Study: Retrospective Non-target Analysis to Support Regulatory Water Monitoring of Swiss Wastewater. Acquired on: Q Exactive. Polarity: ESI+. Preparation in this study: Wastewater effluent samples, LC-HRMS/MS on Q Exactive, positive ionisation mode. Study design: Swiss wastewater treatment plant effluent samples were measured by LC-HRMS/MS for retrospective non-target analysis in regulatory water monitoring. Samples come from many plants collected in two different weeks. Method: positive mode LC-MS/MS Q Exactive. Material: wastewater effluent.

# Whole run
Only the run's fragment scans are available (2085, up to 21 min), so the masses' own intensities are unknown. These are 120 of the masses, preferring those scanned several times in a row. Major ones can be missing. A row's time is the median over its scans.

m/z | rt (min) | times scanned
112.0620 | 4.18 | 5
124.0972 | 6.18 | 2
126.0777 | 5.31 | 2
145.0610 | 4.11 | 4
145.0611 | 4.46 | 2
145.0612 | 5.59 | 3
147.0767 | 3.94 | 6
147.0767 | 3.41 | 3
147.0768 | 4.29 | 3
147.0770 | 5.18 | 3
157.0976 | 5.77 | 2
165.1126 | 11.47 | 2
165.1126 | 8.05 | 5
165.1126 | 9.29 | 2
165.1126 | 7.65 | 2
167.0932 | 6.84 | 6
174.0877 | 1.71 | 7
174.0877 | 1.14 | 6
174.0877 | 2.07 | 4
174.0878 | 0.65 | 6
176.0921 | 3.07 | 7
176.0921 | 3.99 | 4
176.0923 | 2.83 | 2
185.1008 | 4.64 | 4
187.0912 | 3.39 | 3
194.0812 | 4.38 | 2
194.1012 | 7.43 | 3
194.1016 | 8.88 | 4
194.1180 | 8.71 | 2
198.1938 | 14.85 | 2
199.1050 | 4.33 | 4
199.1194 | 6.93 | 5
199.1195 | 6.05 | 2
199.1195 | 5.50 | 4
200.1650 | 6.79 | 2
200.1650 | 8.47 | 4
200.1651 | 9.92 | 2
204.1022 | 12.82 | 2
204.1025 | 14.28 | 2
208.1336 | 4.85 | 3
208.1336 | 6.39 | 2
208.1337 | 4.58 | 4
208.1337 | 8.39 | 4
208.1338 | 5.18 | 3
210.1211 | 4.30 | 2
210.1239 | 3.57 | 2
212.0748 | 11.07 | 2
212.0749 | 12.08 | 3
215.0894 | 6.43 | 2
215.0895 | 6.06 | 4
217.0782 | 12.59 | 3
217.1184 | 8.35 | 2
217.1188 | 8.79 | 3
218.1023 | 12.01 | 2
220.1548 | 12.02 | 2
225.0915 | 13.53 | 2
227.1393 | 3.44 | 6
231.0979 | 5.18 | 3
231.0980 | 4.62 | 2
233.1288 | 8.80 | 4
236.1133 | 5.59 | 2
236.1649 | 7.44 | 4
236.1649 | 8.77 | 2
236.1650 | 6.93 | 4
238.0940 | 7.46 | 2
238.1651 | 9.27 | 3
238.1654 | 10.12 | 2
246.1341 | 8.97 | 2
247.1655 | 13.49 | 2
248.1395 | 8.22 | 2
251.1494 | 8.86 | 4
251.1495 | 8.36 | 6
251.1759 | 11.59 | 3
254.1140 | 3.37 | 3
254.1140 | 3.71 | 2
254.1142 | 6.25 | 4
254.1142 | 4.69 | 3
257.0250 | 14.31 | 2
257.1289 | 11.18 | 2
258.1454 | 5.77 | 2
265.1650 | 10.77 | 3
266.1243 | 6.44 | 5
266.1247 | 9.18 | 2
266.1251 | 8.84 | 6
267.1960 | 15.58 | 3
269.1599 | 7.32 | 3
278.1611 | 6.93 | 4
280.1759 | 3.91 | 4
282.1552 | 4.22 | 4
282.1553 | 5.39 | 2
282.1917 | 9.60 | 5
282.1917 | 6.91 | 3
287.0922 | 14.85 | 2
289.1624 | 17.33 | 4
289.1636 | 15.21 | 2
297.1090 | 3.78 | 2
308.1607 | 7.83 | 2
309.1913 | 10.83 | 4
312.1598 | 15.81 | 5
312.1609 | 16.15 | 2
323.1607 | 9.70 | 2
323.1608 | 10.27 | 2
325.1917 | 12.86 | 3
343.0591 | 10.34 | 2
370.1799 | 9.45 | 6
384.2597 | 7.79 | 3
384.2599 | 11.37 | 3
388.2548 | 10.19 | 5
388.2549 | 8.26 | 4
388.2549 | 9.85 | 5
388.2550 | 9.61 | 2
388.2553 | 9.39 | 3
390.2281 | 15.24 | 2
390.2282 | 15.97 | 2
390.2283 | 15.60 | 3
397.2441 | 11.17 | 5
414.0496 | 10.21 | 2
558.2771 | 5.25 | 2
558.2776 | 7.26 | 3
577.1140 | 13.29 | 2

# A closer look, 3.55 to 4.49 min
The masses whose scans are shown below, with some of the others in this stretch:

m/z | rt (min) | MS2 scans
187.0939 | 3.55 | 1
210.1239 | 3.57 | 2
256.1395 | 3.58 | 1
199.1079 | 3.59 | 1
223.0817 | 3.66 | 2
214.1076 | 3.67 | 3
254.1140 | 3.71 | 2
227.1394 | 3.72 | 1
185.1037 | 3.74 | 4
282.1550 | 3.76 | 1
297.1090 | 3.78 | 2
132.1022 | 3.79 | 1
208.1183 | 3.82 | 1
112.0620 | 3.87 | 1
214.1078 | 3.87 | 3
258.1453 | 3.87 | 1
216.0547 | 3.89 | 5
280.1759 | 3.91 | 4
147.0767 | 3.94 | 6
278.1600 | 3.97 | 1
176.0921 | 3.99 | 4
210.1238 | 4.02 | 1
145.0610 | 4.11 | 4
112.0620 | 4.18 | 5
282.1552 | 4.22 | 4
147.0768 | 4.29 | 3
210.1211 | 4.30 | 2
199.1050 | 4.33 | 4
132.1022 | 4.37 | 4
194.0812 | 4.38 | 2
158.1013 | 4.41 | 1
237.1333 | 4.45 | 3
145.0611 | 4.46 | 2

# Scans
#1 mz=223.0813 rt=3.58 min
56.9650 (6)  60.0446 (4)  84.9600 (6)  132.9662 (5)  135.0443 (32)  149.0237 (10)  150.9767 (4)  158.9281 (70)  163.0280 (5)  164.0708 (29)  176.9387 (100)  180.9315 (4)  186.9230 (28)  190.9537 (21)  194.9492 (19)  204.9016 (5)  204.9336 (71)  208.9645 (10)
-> Reads as inorganic or metal-containing ion. Confidence 0.80.

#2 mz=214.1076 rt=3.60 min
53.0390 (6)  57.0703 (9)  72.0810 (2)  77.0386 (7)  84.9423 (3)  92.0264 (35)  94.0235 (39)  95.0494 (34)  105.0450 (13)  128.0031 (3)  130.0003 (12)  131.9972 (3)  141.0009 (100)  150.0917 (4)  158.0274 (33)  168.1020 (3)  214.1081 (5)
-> Small ions: 105.0450 C6H5N2+, 95.0494 C6H7O+, 77.0386 C6H5+, 57.0703 C4H9+, 53.0390 C4H5+.

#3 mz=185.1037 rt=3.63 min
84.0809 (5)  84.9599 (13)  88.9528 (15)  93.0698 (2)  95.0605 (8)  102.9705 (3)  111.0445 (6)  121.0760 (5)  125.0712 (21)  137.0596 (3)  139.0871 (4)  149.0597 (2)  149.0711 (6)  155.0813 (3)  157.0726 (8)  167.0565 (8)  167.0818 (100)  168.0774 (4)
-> Ion formula probably C7H13N4O2+. This scan alone may not settle the call. Much of the strong signal is not assigned to this ion.

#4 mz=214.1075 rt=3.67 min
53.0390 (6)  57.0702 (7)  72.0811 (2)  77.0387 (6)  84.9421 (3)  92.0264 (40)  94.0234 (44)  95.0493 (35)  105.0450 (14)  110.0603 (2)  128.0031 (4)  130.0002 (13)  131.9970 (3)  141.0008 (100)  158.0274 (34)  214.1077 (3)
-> Small ions: 105.0450 C6H5N2+, 95.0493 C6H7O+, 77.0387 C6H5+, 57.0702 C4H9+, 53.0390 C4H5+.

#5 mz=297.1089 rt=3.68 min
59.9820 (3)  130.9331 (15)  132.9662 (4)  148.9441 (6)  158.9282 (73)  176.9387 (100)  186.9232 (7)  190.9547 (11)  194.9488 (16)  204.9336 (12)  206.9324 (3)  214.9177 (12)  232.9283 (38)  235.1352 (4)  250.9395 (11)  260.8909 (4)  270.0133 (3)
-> Reads as inorganic or metal-containing ion. Confidence 0.80.

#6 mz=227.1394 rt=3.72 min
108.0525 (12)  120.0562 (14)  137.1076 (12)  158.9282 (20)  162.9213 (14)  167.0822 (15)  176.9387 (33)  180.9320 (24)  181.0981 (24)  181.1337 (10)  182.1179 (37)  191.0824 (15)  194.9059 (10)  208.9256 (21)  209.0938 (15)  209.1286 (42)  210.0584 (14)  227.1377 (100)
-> Neutral losses: H2O to 209.1286, CH3NO to 182.1179, CH2O2 to 181.1337, C2H6O to 181.0981. Small ions: 167.0822 C8H11N2O2+, 137.1076 C8H13N2+.

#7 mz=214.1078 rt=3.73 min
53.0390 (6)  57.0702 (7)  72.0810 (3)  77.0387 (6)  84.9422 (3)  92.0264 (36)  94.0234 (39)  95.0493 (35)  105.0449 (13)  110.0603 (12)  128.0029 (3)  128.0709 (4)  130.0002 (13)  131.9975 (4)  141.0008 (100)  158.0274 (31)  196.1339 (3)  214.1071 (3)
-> Ion formula probably C10H16NO4+. The call may need more than this one scan. Much of the strong signal is not assigned to this ion.

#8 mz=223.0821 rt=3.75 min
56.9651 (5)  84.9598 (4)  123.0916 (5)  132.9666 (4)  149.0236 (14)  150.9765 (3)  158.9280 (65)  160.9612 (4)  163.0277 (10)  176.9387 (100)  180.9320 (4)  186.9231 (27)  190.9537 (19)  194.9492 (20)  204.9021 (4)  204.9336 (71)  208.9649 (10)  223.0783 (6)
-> Reads as inorganic or metal-containing ion. Confidence 0.80.

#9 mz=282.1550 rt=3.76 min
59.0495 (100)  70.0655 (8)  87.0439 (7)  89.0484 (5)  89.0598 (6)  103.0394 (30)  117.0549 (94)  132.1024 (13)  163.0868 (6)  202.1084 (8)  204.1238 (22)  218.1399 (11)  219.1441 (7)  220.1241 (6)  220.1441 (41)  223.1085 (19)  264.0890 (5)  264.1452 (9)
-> Neutral losses: CH2O2 + H2O to 218.1399. Small ions: 163.0868 C9H11N2O+, 132.1024 C6H14NO2+, 117.0549 C5H9O3+, 103.0394 C4H7O3+, 89.0598 C4H9O2+, 87.0439 C4H7O2+, 70.0655 C4H8N+, 59.0495 C3H7O+.

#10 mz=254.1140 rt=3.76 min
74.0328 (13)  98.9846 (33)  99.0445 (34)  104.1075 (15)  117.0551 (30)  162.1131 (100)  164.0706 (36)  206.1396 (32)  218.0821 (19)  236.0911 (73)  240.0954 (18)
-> Small ions: 162.1131 C7H16NO3+, 117.0551 C5H9O3+, 104.1075 C5H14NO+, 99.0445 C5H7O2+. Often a marker: 104.1075 (choline); isomers are possible.

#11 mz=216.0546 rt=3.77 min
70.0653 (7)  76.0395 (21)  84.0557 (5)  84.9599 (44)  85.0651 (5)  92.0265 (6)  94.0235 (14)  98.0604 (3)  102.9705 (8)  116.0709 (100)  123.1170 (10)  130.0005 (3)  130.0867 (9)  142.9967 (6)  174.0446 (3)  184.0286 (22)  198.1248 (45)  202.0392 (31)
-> Probably not a sample metabolite as such: calcium adduct ion, CaC7H14NO4+. Confidence 0.59.

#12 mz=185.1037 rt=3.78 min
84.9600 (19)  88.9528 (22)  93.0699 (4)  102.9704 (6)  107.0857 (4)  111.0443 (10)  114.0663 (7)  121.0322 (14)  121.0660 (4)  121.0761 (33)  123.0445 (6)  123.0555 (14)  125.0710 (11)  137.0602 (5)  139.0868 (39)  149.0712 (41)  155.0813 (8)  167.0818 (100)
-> Ion formula probably C7H13N4O2+.

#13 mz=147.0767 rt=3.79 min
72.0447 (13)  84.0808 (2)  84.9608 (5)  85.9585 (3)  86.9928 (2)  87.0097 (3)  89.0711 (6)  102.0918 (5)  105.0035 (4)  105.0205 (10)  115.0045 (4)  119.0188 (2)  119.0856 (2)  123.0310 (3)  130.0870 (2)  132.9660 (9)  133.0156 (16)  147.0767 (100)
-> Likely formula C5H10N2O3 ([M+H]+, ion C5H11N2O3+).

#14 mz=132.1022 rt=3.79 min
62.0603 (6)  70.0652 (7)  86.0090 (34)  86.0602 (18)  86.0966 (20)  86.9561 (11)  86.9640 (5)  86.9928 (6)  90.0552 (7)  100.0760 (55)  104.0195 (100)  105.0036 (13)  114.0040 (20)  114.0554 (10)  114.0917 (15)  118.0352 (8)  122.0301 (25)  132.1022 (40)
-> Likely formula C6H13NO2 ([M+H]+, ion C6H14NO2+).

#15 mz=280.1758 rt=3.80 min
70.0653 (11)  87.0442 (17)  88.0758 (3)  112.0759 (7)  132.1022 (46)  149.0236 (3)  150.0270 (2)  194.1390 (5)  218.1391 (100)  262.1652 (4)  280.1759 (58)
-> Level 4: C12H25NO6 | [M+H]+.
Peak assignments: 70.0653 = C4H8N+; 87.0442 = C4H7O2+ (loss of C8H19NO4); 112.0759 = C6H10NO+; 132.1022 = C6H14NO2+ (loss of C6H12O4); 194.1390 = C8H20NO4+ (loss of C4H6O2); 218.1391 = C10H20NO4+ (loss of C2H6O2); 262.1652 = C12H24NO5+ (loss of H2O); 280.1759 = C12H26NO6+ precursor

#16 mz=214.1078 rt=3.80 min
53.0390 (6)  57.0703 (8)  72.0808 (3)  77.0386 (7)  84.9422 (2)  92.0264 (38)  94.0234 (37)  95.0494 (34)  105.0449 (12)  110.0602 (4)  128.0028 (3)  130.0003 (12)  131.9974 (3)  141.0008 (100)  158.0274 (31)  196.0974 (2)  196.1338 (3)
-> Ion formula probably C10H16NO4+. The call may need more than this one scan. Much of the strong signal is not assigned to this ion.

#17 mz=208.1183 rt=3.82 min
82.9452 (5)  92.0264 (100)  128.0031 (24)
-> Tentative formulas, best first: C8H18NO5+, score 0.21.

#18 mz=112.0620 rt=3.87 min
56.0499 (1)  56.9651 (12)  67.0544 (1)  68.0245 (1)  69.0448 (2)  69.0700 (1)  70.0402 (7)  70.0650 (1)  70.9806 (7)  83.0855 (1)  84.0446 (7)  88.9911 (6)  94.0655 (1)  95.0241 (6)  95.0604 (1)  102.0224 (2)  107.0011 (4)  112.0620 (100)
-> Ion formula C3H6N5+; adduct and structure open.

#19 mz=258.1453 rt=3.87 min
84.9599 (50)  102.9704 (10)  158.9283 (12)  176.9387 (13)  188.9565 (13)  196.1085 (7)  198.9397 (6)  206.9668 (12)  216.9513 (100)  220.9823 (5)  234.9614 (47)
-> Reads as inorganic or metal-containing ion. Confidence 0.80.

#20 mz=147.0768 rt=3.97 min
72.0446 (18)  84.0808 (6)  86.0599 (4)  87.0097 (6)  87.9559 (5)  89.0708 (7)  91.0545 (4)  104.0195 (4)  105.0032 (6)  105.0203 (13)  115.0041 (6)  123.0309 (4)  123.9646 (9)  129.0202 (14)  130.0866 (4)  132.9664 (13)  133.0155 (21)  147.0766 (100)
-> Ion formula C5H11N2O3+; adduct and structure open. This scan alone may not settle the call.

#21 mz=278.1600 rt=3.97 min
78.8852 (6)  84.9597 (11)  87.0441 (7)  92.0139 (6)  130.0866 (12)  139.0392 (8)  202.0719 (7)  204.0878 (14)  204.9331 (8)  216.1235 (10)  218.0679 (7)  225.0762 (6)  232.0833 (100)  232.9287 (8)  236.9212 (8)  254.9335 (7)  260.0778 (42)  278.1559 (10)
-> Small ions: 130.0866 C6H12NO2+, 87.0441 C4H7O2+.

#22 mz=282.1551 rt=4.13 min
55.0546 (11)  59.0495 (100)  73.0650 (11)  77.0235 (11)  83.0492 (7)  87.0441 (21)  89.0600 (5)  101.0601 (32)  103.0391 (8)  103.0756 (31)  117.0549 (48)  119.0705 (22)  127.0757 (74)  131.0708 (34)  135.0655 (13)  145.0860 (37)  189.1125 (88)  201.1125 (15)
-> Likely formula C11H20O7 ([M+NH4]+, ion C11H24NO7+). Confidence 0.97.
Peak assignments: 55.0546 = C4H7+; 59.0495 = C3H7O+; 73.0650 = C4H9O+; 77.0235 = C2H5O3+; 83.0492 = C5H7O+; 87.0441 = C4H7O2+ (loss of C7H17NO5); 89.0600 = C4H9O2+ (loss of C7H15NO5); 101.0601 = C5H9O2+ (loss of C6H15NO5); 103.0391 = C4H7O3+ (loss of C7H17NO4); 103.0756 = C5H11O2+ (loss of C6H13NO5); 117.0549 = C5H9O3+ (loss of C6H15NO4); 119.0705 = C5H11O3+ (loss of C6H13NO4); 127.0757 = C7H11O2+; 131.0708 = C6H11O3+ (loss of C5H13NO4); 135.0655 = C5H11O4+ (loss of C6H13NO3); 145.0860 = C7H13O3+ (loss of C4H11NO4); 189.1125 = C9H17O4+ (loss of C2H7NO3); 201.1125 = C10H17O4+

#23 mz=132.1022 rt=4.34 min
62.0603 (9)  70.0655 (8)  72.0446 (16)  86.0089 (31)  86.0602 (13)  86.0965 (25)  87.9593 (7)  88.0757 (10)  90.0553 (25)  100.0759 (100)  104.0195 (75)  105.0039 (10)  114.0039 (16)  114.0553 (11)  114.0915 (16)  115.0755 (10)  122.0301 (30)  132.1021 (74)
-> Likely formula C6H13NO2 ([M+H]+, ion C6H14NO2+). Confidence 0.94.
Peak assignments: 62.0603 = C2H8NO+ (loss of C4H6O); 70.0655 = C4H8N+ (loss of C2H6O2); 72.0446 = C3H6NO+ (loss of C3H8O); 86.0602 = C4H8NO+ (loss of C2H6O); 86.0965 = C5H12N+ (loss of CH2O2); 88.0757 = C4H10NO+ (loss of C2H4O); 90.0553 = C3H8NO2+ (loss of C3H6); 100.0759 = C5H10NO+ (loss of CH4O); 114.0915 = C6H12NO+ (loss of H2O); 115.0755 = C6H11O2+ (loss of NH3); 132.1021 = C6H14NO2+ precursor

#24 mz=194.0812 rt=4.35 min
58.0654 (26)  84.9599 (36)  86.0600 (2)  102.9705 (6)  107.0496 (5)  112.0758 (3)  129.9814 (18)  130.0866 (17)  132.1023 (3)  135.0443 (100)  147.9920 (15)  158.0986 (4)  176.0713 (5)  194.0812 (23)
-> Ion formula probably C10H12NO3+. This scan alone may not settle the call. Confidence 0.74.
Peak assignments: 58.0654 = C3H8N+ (loss of C7H4O3); 107.0496 = C7H7O+ (loss of C3H5NO2); 135.0443 = C8H7O2+ (loss of C2H5NO); 176.0713 = C10H10NO2+ (loss of H2O); 194.0812 = C10H12NO3+ precursor

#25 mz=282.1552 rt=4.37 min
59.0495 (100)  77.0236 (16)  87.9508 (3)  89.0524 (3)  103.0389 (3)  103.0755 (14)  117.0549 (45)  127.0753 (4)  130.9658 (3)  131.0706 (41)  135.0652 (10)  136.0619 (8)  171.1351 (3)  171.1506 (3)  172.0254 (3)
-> Likely formula C11H20O7 ([M+NH4]+, ion C11H24NO7+). Confidence 0.97.
Peak assignments: 59.0495 = C3H7O+; 77.0236 = C2H5O3+; 103.0755 = C5H11O2+ (loss of C6H13NO5); 117.0549 = C5H9O3+ (loss of C6H15NO4); 131.0706 = C6H11O3+ (loss of C5H13NO4); 135.0652 = C5H11O4+ (loss of C6H13NO3)

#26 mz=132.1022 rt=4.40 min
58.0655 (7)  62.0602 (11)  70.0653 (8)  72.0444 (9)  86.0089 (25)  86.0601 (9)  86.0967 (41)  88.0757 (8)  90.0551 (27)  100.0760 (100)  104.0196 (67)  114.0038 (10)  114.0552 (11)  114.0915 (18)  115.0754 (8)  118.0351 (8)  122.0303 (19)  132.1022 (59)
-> Likely formula C6H13NO2 ([M+H]+, ion C6H14NO2+). Confidence 0.94.
Peak assignments: 58.0655 = C3H8N+ (loss of C3H6O2); 62.0602 = C2H8NO+ (loss of C4H6O); 70.0653 = C4H8N+ (loss of C2H6O2); 72.0444 = C3H6NO+ (loss of C3H8O); 86.0601 = C4H8NO+ (loss of C2H6O); 86.0967 = C5H12N+ (loss of CH2O2); 88.0757 = C4H10NO+ (loss of C2H4O); 90.0551 = C3H8NO2+ (loss of C3H6); 100.0760 = C5H10NO+ (loss of CH4O); 114.0915 = C6H12NO+ (loss of H2O); 115.0754 = C6H11O2+ (loss of NH3); 132.1022 = C6H14NO2+ precursor

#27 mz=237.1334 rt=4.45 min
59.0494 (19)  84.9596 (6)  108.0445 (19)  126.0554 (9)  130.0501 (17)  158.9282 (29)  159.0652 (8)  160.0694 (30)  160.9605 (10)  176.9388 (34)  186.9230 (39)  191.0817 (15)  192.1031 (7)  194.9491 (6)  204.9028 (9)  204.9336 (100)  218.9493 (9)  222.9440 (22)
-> Small ions: 126.0554 C6H8NO2+, 108.0445 C6H6NO+, 59.0494 C3H7O+.

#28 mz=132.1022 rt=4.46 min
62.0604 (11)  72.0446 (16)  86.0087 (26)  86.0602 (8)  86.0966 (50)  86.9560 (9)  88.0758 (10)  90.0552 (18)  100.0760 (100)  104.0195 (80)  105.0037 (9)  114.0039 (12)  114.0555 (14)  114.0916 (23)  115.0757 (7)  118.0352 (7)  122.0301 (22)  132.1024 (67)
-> Likely formula C6H13NO2 ([M+H]+, ion C6H14NO2+). Confidence 0.94.
Peak assignments: 62.0604 = C2H8NO+ (loss of C4H6O); 72.0446 = C3H6NO+ (loss of C3H8O); 86.0602 = C4H8NO+ (loss of C2H6O); 86.0966 = C5H12N+ (loss of CH2O2); 88.0758 = C4H10NO+ (loss of C2H4O); 90.0552 = C3H8NO2+ (loss of C3H6); 100.0760 = C5H10NO+ (loss of CH4O); 114.0916 = C6H12NO+ (loss of H2O); 115.0757 = C6H11O2+ (loss of NH3); 132.1024 = C6H14NO2+ precursor

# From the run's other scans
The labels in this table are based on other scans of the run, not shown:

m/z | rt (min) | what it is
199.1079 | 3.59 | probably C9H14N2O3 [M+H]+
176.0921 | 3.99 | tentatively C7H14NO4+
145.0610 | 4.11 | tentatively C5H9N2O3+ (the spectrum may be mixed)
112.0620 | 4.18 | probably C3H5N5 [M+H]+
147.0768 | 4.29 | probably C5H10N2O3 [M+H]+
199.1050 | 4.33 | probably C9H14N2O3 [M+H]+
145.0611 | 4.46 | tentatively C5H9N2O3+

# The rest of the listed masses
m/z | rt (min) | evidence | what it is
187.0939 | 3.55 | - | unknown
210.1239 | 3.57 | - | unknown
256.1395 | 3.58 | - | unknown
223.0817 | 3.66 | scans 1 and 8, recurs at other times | probably an inorganic or metal-containing ion (perhaps background, or a peak's tail)
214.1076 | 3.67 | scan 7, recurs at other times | tentatively C10H16NO4+ (the spectrum may be mixed) (perhaps background, or a peak's tail)
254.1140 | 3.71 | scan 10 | unknown
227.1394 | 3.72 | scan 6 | unknown
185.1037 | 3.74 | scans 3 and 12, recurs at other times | tentatively C7H13N4O2+ (the spectrum may be mixed) (perhaps background, or a peak's tail)
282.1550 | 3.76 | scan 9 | unknown
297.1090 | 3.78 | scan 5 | probably an inorganic or metal-containing ion
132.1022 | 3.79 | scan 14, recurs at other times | probably C6H13NO2 [M+H]+ (perhaps background, or a peak's tail)
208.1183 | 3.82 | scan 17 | unknown
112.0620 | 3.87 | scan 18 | probably C3H6N5+
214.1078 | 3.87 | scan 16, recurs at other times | tentatively C10H16NO4+ (the spectrum may be mixed) (perhaps background, or a peak's tail)
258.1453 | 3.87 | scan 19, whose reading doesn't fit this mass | unknown
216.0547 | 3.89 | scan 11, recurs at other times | probably a calcium adduct ion (perhaps background, or a peak's tail)
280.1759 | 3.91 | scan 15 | probably C12H25NO6 [M+H]+
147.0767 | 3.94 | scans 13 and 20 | probably C5H10N2O3 [M+H]+
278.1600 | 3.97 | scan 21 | unknown
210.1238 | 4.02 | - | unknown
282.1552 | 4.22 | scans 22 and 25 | probably C11H20O7 [M+NH4]+
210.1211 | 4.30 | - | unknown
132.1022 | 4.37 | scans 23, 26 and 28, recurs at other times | probably C6H13NO2 [M+H]+ (perhaps background, or a peak's tail)
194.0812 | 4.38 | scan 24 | tentatively C10H12NO3+
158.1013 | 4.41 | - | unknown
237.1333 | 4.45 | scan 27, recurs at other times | unknown (perhaps background, or a peak's tail)